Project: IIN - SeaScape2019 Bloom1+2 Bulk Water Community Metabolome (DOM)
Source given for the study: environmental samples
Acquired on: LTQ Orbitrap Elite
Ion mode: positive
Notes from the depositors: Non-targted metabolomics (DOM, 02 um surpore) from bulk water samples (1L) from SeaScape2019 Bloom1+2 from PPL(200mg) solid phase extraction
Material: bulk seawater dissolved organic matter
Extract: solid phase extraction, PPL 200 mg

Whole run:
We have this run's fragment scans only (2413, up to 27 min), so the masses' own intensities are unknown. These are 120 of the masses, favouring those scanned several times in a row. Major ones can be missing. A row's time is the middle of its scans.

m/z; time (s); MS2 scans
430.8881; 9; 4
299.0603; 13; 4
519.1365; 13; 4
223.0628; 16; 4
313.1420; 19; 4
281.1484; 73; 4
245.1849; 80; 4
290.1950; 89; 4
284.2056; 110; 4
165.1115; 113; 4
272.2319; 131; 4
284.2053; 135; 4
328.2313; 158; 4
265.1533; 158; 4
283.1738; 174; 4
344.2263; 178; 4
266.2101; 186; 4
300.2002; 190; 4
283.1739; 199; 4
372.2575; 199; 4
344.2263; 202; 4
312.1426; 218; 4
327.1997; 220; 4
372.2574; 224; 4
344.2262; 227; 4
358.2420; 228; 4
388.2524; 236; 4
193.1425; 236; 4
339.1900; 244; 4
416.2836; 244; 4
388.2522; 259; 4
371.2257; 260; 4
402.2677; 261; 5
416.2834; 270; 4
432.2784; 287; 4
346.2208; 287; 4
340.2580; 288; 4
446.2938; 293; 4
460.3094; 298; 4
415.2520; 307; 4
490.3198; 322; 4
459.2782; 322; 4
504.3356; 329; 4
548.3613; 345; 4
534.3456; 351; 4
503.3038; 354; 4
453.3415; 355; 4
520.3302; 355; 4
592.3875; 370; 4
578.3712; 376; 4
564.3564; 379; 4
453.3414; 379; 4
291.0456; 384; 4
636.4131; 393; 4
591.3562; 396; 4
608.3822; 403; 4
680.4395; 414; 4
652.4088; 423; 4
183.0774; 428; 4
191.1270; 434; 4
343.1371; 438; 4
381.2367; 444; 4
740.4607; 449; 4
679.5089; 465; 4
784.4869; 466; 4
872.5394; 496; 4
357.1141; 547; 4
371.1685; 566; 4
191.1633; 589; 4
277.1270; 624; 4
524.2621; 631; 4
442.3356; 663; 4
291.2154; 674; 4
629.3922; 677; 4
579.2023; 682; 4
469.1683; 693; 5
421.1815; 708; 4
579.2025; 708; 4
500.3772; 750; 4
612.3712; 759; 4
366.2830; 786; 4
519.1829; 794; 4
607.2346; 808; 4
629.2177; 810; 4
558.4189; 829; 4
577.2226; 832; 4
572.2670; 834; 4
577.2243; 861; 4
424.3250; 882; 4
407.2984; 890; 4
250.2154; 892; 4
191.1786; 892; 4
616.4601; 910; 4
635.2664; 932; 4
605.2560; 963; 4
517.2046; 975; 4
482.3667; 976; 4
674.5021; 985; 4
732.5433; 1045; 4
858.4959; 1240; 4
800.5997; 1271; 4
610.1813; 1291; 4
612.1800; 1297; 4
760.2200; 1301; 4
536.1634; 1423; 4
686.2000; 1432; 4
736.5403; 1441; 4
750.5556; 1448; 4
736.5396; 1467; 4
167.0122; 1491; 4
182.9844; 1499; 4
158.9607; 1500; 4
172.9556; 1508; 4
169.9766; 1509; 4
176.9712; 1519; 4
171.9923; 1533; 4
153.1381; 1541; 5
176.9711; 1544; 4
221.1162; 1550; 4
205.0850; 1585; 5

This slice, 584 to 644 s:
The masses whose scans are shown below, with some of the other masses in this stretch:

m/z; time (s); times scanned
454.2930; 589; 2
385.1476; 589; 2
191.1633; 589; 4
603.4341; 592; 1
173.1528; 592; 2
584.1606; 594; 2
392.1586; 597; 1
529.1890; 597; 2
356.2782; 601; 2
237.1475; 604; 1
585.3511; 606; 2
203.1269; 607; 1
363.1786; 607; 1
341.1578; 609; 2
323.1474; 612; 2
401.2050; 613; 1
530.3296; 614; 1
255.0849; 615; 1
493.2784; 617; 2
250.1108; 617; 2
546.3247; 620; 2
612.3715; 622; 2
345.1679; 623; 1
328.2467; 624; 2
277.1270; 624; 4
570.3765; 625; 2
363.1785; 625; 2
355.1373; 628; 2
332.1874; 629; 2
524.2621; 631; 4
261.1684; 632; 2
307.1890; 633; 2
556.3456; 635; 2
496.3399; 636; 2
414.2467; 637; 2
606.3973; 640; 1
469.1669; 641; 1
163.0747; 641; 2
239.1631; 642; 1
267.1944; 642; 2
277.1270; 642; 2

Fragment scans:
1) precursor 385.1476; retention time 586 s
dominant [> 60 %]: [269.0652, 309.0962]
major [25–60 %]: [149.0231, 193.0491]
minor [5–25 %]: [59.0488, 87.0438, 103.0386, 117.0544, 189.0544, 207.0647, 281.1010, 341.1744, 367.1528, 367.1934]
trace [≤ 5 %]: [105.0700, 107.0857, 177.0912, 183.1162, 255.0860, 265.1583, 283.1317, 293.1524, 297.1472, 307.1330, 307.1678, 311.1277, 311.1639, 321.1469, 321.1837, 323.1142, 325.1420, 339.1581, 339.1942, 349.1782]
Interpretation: Ion C18H25O9+, likely [M+H]+ of C18H24O9; structure open. (p = 0.89).
Peak assignments:
59.0488 C3H7O+
87.0438 C4H7O2+
103.0386 C4H7O3+
117.0544 C5H9O3+
149.0231 C8H5O3+
189.0544 C11H9O3+
193.0491 C10H9O4+
207.0647 C11H11O4+
269.0652 C12H13O7+
281.1010 C14H17O6+
309.0962 C15H17O7+ (loss of C3H8O2)

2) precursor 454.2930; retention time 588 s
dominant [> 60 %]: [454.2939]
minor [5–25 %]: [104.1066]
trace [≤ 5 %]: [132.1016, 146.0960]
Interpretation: Ion formula probably C28H40NO4+. (p = 0.85).
Peak assignments:
104.1066 C5H14NO+
132.1016 C6H14NO2+
146.0960 C10H12N+
454.2939 precursor

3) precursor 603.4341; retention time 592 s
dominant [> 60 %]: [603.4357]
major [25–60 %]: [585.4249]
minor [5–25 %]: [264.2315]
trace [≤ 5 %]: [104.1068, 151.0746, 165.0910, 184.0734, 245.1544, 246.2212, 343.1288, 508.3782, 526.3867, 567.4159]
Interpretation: Composition C35H59N2O6+; not identified further. (p = 0.98).
Peak assignments:
264.2315 C17H30NO+
567.4159 C35H55N2O4+ (loss of 2 H2O)
585.4249 C35H57N2O5+ (loss of H2O)
603.4357 precursor

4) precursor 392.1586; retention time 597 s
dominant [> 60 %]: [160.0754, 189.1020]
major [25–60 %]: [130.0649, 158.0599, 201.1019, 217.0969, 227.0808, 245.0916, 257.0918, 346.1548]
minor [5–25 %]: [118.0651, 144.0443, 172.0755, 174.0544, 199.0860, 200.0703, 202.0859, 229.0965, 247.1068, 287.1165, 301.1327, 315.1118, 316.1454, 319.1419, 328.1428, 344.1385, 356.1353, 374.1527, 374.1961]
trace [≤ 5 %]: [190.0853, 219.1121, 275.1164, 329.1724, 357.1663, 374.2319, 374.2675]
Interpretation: Ion C22H22N3O4+, likely [M+H]+ of C22H21N3O4; structure open. (p = 0.96).
Chance of each structure for C22H21N3O4 [M+H]+:
N#CCCOc1ccc(C2OC(c3c[nH]c4ccccc34)C(=O)NC2CO)cc1 (0.23)
N#CCCOc1ccc(C(O)C2COC(c3c[nH]c4ccccc34)C(=O)N2)cc1 (0.13)
not listed (0.64)
Peak assignments:
118.0651 C8H8N+
130.0649 C9H8N+
144.0443 C9H6NO+
158.0599 C10H8NO+
160.0754 C10H10NO+
172.0755 C11H10NO+
174.0544 C10H8NO2+
189.1020 C11H13N2O+
190.0853 C11H12NO2+
199.0860 C12H11N2O+
200.0703 C12H10NO2+
201.1019 C12H13N2O+
202.0859 C12H12NO2+
217.0969 C12H13N2O2+
219.1121 C12H15N2O2+
227.0808 C13H11N2O2+
229.0965 C13H13N2O2+
245.0916 C13H13N2O3+
247.1068 C13H15N2O3+
257.0918 C14H13N2O3+
275.1164 C18H15N2O+
287.1165 C19H15N2O+
301.1327 C20H17N2O+ (loss of C2H5NO3)
315.1118 C20H15N2O2+ (loss of C2H7NO2)
328.1428 C21H18N3O+ (loss of CH2O2 + H2O)
344.1385 C21H18N3O2+ (loss of CH4O2)
346.1548 C21H20N3O2+ (loss of CH2O2)

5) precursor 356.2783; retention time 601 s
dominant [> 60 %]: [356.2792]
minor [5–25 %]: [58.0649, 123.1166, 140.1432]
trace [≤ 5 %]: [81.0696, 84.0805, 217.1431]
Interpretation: Composition C20H38NO4+; not identified further. (p = 1.00). Class: Fatty Acyls.
Peak assignments:
58.0649 C3H8N+
81.0696 C6H9+
84.0805 C5H10N+
123.1166 C9H15+
140.1432 C9H18N+
217.1431 C11H21O4+
356.2792 precursor

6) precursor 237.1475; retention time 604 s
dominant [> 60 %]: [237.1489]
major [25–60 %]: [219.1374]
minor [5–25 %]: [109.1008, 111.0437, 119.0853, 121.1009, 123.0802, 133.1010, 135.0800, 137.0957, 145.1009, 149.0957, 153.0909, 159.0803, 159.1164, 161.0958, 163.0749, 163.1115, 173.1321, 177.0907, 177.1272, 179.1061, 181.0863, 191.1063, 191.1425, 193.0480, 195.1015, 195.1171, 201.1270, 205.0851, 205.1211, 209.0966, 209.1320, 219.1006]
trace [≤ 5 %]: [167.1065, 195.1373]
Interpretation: Ion C14H21O3+, likely [M+H]+ of C14H20O3; structure open. (p = 0.92).
Peak assignments:
109.1008 C8H13+
111.0437 C6H7O2+
119.0853 C9H11+
121.1009 C9H13+
123.0802 C8H11O+
133.1010 C10H13+
135.0800 C9H11O+
137.0957 C9H13O+
145.1009 C11H13+ (loss of C3H8O3)
149.0957 C10H13O+ (loss of C4H8O2)
153.0909 C9H13O2+ (loss of C5H8O)
159.0803 C11H11O+
159.1164 C12H15+ (loss of C2H6O3)
161.0958 C11H13O+ (loss of C3H8O2)
163.0749 C10H11O2+ (loss of C4H10O)
163.1115 C11H15O+ (loss of C3H6O2)
167.1065 C10H15O2+ (loss of C4H6O)
173.1321 C13H17+ (loss of CH2O2 + H2O)
177.0907 C11H13O2+ (loss of C3H8O)
177.1272 C12H17O+ (loss of C2H4O2)
179.1061 C11H15O2+ (loss of C3H6O)
181.0863 C10H13O3+ (loss of C4H8)
191.1063 C12H15O2+ (loss of C2H6O)
191.1425 C13H19O+ (loss of CH2O2)
195.1015 C11H15O3+ (loss of C3H6)
195.1373 C12H19O2+ (loss of C2H2O)
201.1270 C14H17O+ (loss of 2 H2O)
205.1211 C13H17O2+ (loss of CH4O)
219.1374 C14H19O2+ (loss of H2O)
237.1489 precursor

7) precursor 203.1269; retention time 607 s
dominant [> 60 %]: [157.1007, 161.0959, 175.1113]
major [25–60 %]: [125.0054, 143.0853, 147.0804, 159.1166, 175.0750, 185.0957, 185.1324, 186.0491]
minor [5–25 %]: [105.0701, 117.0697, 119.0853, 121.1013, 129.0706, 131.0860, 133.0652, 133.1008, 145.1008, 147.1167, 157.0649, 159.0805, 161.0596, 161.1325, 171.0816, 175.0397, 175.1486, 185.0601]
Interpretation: Ion formula probably C10H19O4+. The call may need more than this one scan.

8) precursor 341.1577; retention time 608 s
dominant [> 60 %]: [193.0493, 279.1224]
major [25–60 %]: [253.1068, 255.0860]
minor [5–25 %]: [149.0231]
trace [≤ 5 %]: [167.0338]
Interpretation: Ion C17H25O7+, likely [M+H]+ of C17H24O7; structure open. (p = 0.96). Class: Benzene and substituted derivatives.
Peak assignments:
149.0231 C8H5O3+
193.0493 C10H9O4+
253.1068 C13H17O5+ (loss of C4H8O2)
255.0860 C12H15O6+ (loss of C5H10O)
279.1224 C15H19O5+ (loss of C2H6O2)

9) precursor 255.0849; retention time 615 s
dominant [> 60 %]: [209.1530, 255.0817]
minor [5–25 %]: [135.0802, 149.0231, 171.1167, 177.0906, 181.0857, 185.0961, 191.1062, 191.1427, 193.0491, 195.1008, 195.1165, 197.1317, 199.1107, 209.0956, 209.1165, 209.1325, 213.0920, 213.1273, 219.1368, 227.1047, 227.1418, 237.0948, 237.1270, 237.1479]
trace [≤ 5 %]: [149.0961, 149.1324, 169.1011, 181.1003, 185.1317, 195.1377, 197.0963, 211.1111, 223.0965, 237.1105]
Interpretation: Composition C12H15O6+; not identified further. A better scan would help confirm this.

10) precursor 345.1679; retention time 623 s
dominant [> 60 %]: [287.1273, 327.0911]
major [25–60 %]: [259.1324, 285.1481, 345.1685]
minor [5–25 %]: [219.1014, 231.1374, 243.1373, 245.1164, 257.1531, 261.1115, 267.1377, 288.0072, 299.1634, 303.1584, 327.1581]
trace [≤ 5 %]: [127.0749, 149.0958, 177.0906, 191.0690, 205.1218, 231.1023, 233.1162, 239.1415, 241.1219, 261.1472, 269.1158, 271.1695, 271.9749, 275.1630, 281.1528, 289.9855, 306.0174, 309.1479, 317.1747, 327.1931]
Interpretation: Ion C20H25O5+, likely [M+H]+ of C20H24O5; structure open. (p = 0.79).
Peak assignments:
219.1014 C13H15O3+
231.1374 C15H19O2+
243.1373 C16H19O2+
245.1164 C15H17O3+
257.1531 C17H21O2+ (loss of C3H4O3)
259.1324 C16H19O3+ (loss of C4H6O2)
261.1115 C15H17O4+ (loss of C5H8O)
267.1377 C18H19O2+ (loss of C2H6O3)
281.1528 C19H21O2+ (loss of CH2O2 + H2O)
285.1481 C18H21O3+ (loss of C2H4O2)
287.1273 C17H19O4+ (loss of C3H6O)
299.1634 C19H23O3+ (loss of CH2O2)
303.1584 C18H23O4+ (loss of C2H2O)
327.1581 C20H23O4+ (loss of H2O)
345.1685 precursor

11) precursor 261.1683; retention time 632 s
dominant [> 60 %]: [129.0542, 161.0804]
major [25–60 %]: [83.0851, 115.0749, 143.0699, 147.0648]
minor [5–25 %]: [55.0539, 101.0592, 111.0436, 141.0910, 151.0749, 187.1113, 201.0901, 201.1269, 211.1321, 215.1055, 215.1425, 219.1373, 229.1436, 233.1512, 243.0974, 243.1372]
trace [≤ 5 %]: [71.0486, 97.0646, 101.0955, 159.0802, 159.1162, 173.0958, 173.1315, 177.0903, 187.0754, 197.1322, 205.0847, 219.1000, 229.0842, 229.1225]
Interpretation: Ion C13H25O5+, likely [M+H]+ of C13H24O5; structure open. (p = 0.95).
Chance of each structure for C13H24O5 [M+H]+:
6-O-(6-hydroxyhexyl) 1-O-methyl hexanedioate, COC(=O)CCCCC(=O)OCCCCCCO (0.10)
not listed (0.90)
Peak assignments:
55.0539 C4H7+
83.0851 C6H11+
97.0646 C6H9O+
101.0592 C5H9O2+
101.0955 C6H13O+
111.0436 C6H7O2+
115.0749 C6H11O2+
129.0542 C6H9O3+
141.0910 C8H13O2+
143.0699 C7H11O3+
147.0648 C6H11O4+
159.1162 C12H15+
161.0804 C7H13O4+
173.0958 C12H13O+
177.0903 C11H13O2+
211.1321 C12H19O3+
229.1436 C12H21O4+ (loss of CH4O)

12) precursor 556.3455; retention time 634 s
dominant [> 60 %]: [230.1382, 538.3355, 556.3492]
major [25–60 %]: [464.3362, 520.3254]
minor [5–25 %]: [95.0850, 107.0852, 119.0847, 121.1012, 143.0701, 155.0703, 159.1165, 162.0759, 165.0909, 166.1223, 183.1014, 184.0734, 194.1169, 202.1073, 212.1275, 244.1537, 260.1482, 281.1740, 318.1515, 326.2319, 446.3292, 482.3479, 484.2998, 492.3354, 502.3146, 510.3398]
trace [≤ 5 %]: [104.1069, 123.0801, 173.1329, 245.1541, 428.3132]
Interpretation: Composition C29H50NO9+; not identified further. (p = 0.98).
Peak assignments:
95.0850 C7H11+
104.1069 C5H14NO+
107.0852 C8H11+
119.0847 C9H11+
121.1012 C9H13+
123.0801 C8H11O+
143.0701 C7H11O3+
155.0703 C8H11O3+
159.1165 C12H15+
162.0759 C6H12NO4+
165.0909 C10H13O2+
166.1223 C10H16NO+
173.1329 C13H17+
183.1014 C10H15O3+
194.1169 C11H16NO2+
202.1073 C9H16NO4+
212.1275 C11H18NO3+
230.1382 C11H20NO4+
244.1537 C12H22NO4+
260.1482 C12H22NO5+
281.1740 C16H25O4+
326.2319 C18H32NO4+
464.3362 C27H46NO5+ (loss of C2H4O4)
482.3479 C27H48NO6+ (loss of C2H2O3)
502.3146 C29H44NO6+ (loss of 3 H2O)
510.3398 C28H48NO7+ (loss of CH2O2)
520.3254 C29H46NO7+ (loss of 2 H2O)
538.3355 C29H48NO8+ (loss of H2O)
556.3492 precursor

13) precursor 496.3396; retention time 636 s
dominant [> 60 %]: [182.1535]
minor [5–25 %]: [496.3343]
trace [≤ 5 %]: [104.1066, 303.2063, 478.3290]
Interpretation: Formula only (level 4): C31H45NO4, [M+H]+.
Peak assignments:
182.1535 C11H20NO+

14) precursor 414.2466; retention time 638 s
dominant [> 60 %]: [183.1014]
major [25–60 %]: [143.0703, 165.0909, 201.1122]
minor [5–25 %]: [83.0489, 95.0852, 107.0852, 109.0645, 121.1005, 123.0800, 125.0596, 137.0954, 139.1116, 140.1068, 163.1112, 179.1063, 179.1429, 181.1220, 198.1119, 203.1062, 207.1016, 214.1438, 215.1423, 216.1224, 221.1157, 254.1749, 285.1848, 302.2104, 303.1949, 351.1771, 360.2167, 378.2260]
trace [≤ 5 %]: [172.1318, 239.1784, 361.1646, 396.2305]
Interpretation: Composition C21H36NO7+; not identified further. (p = 1.00).
Peak assignments:
83.0489 C5H7O+
95.0852 C7H11+
107.0852 C8H11+
109.0645 C7H9O+
121.1005 C9H13+
123.0800 C8H11O+
125.0596 C7H9O2+
137.0954 C9H13O+
139.1116 C9H15O+
140.1068 C8H14NO+
143.0703 C7H11O3+
163.1112 C11H15O+
165.0909 C10H13O2+
172.1318 C9H18NO2+
179.1063 C11H15O2+
179.1429 C12H19O+
181.1220 C11H17O2+
183.1014 C10H15O3+
198.1119 C10H16NO3+
201.1122 C10H17O4+
203.1062 C13H15O2+
207.1016 C12H15O3+
214.1438 C11H20NO3+
215.1423 C15H19O+
216.1224 C10H18NO4+
221.1157 C13H17O3+
239.1784 C18H23+
254.1749 C14H24NO3+
285.1848 C19H25O2+
302.2104 C19H28NO2+
303.1949 C19H27O3+
360.2167 C21H30NO4+ (loss of 3 H2O)
378.2260 C21H32NO5+ (loss of 2 H2O)

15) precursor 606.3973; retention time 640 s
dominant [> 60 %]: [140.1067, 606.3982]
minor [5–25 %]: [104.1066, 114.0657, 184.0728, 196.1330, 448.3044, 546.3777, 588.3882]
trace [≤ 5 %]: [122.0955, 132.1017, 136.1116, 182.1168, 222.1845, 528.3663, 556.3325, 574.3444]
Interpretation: C34H56NO8+ fits the precursor's mass; [M+H]+ of C34H55NO8. Structure not assigned.
Peak assignments:
104.1066 C5H14NO+
132.1017 C6H14NO2+
140.1067 C8H14NO+
196.1330 C11H18NO2+
222.1845 C14H24NO+
448.3044 C26H42NO5+
528.3663 C32H50NO5+ (loss of C2H6O3)
546.3777 C32H52NO6+ (loss of C2H4O2)
588.3882 C34H54NO7+ (loss of H2O)
606.3982 precursor

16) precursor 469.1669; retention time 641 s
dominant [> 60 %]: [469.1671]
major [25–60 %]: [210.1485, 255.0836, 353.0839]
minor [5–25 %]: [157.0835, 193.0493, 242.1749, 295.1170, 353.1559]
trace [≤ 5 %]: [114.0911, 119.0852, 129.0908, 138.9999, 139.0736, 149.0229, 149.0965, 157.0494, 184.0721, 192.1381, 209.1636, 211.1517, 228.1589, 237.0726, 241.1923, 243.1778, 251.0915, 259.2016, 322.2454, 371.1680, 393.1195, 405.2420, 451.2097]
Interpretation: Ion C20H30NaO11+, likely [M+Na]+ of C20H30O11; structure open. (p = 0.90). Class: Carboxylic acids and derivatives.
Peak assignments:
138.9999 C4H4NaO4+
157.0835 C6H14NaO3+
193.0493 C10H9O4+
237.0726 C10H14NaO5+
255.0836 C10H16NaO6+
259.2016 C16H28NaO+
295.1170 C15H19O6+
353.0839 C14H18NaO9+
353.1559 C16H26NaO7+
469.1671 precursor

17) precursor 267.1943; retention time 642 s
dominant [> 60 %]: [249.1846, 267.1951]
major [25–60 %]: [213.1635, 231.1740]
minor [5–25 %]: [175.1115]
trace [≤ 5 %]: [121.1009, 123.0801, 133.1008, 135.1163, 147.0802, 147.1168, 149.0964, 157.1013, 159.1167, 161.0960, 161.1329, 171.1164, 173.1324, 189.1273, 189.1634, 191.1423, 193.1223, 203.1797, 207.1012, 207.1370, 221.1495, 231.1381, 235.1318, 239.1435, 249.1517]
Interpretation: Composition C16H27O3+; not identified further. (p = 1.00).
Peak assignments:
171.1164 C13H15+
173.1324 C13H17+
189.1273 C13H17O+
189.1634 C14H21+ (loss of C2H6O3)
207.1370 C13H19O2+ (loss of C3H8O)
213.1635 C16H21+ (loss of 3 H2O)
231.1740 C16H23O+ (loss of 2 H2O)
249.1846 C16H25O2+ (loss of H2O)
267.1951 precursor

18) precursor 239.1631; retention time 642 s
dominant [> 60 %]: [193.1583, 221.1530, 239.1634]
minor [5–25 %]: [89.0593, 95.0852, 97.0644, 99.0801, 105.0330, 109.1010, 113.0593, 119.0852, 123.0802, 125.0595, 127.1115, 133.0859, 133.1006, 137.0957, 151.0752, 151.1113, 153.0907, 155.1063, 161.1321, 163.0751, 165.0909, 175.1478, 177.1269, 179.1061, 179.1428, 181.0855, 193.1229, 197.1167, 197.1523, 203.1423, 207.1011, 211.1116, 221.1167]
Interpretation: Composition C14H23O3+; not identified further. (p = 1.00).
Peak assignments:
95.0852 C7H11+
97.0644 C6H9O+
99.0801 C6H11O+
105.0330 C7H5O+
109.1010 C8H13+
113.0593 C6H9O2+
119.0852 C9H11+
123.0802 C8H11O+
125.0595 C7H9O2+
127.1115 C8H15O+
133.1006 C10H13+
137.0957 C9H13O+
151.0752 C9H11O2+ (loss of C5H12O)
151.1113 C10H15O+ (loss of C4H8O2)
153.0907 C9H13O2+ (loss of C5H10O)
155.1063 C9H15O2+ (loss of C5H8O)
161.1321 C12H17+ (loss of C2H6O3)
165.0909 C10H13O2+ (loss of C4H10O)
175.1478 C13H19+ (loss of CH2O2 + H2O)
177.1269 C12H17O+ (loss of C2H6O2)
179.1061 C11H15O2+ (loss of C3H8O)
179.1428 C12H19O+ (loss of C2H4O2)
181.0855 C10H13O3+ (loss of C4H10)
193.1583 C13H21O+ (loss of CH2O2)
197.1167 C11H17O3+ (loss of C3H6)
197.1523 C12H21O2+ (loss of C2H2O)
203.1423 C14H19O+ (loss of 2 H2O)
221.1530 C14H21O2+ (loss of H2O)
239.1634 precursor

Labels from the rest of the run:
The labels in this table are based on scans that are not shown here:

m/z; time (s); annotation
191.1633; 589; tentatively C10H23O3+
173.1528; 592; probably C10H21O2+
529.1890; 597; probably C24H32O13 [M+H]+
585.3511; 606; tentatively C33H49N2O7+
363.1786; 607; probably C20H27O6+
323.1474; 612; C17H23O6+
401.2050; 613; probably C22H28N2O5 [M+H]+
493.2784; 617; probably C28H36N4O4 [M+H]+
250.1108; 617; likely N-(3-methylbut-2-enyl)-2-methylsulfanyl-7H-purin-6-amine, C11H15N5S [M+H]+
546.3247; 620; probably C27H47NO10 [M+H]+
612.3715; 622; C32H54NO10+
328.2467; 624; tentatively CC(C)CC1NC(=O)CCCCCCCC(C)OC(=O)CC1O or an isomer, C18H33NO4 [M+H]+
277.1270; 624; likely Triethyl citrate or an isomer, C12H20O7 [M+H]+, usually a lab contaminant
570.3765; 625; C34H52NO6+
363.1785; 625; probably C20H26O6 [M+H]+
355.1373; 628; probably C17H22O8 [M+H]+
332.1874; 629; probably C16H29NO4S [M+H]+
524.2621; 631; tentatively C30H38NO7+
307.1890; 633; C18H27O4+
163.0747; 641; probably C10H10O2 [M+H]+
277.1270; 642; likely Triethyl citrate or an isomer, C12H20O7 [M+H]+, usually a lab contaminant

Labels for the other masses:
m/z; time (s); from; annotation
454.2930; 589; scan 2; tentatively C28H40NO4+
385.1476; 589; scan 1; probably C18H24O9 [M+H]+
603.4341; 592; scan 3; C35H59N2O6+
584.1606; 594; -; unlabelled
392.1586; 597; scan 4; probably C22H21N3O4 [M+H]+
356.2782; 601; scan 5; C20H38NO4+
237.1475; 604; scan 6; probably C14H20O3 [M+H]+
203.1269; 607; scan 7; tentatively C10H19O4+
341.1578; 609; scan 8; probably C17H24O7 [M+H]+
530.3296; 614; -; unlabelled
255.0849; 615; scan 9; probably C12H15O6+
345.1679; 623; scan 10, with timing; probably [M+H-H2O]+ of the molecule that gives 363.1785 (C20H26O6)
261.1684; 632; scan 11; probably C13H24O5 [M+H]+
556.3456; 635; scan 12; C29H50NO9+
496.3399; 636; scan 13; probably C31H45NO4 [M+H]+
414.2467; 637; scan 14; C21H36NO7+
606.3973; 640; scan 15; probably C34H55NO8 [M+H]+
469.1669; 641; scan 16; probably C20H30O11 [M+Na]+
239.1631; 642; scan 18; C14H23O3+
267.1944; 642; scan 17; C16H27O3+

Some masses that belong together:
- At 625 s, 2 masses probably come from one molecule, C20H26O6: 363.1785 [M+H]+ and 345.1679 [M+H-H2O]+.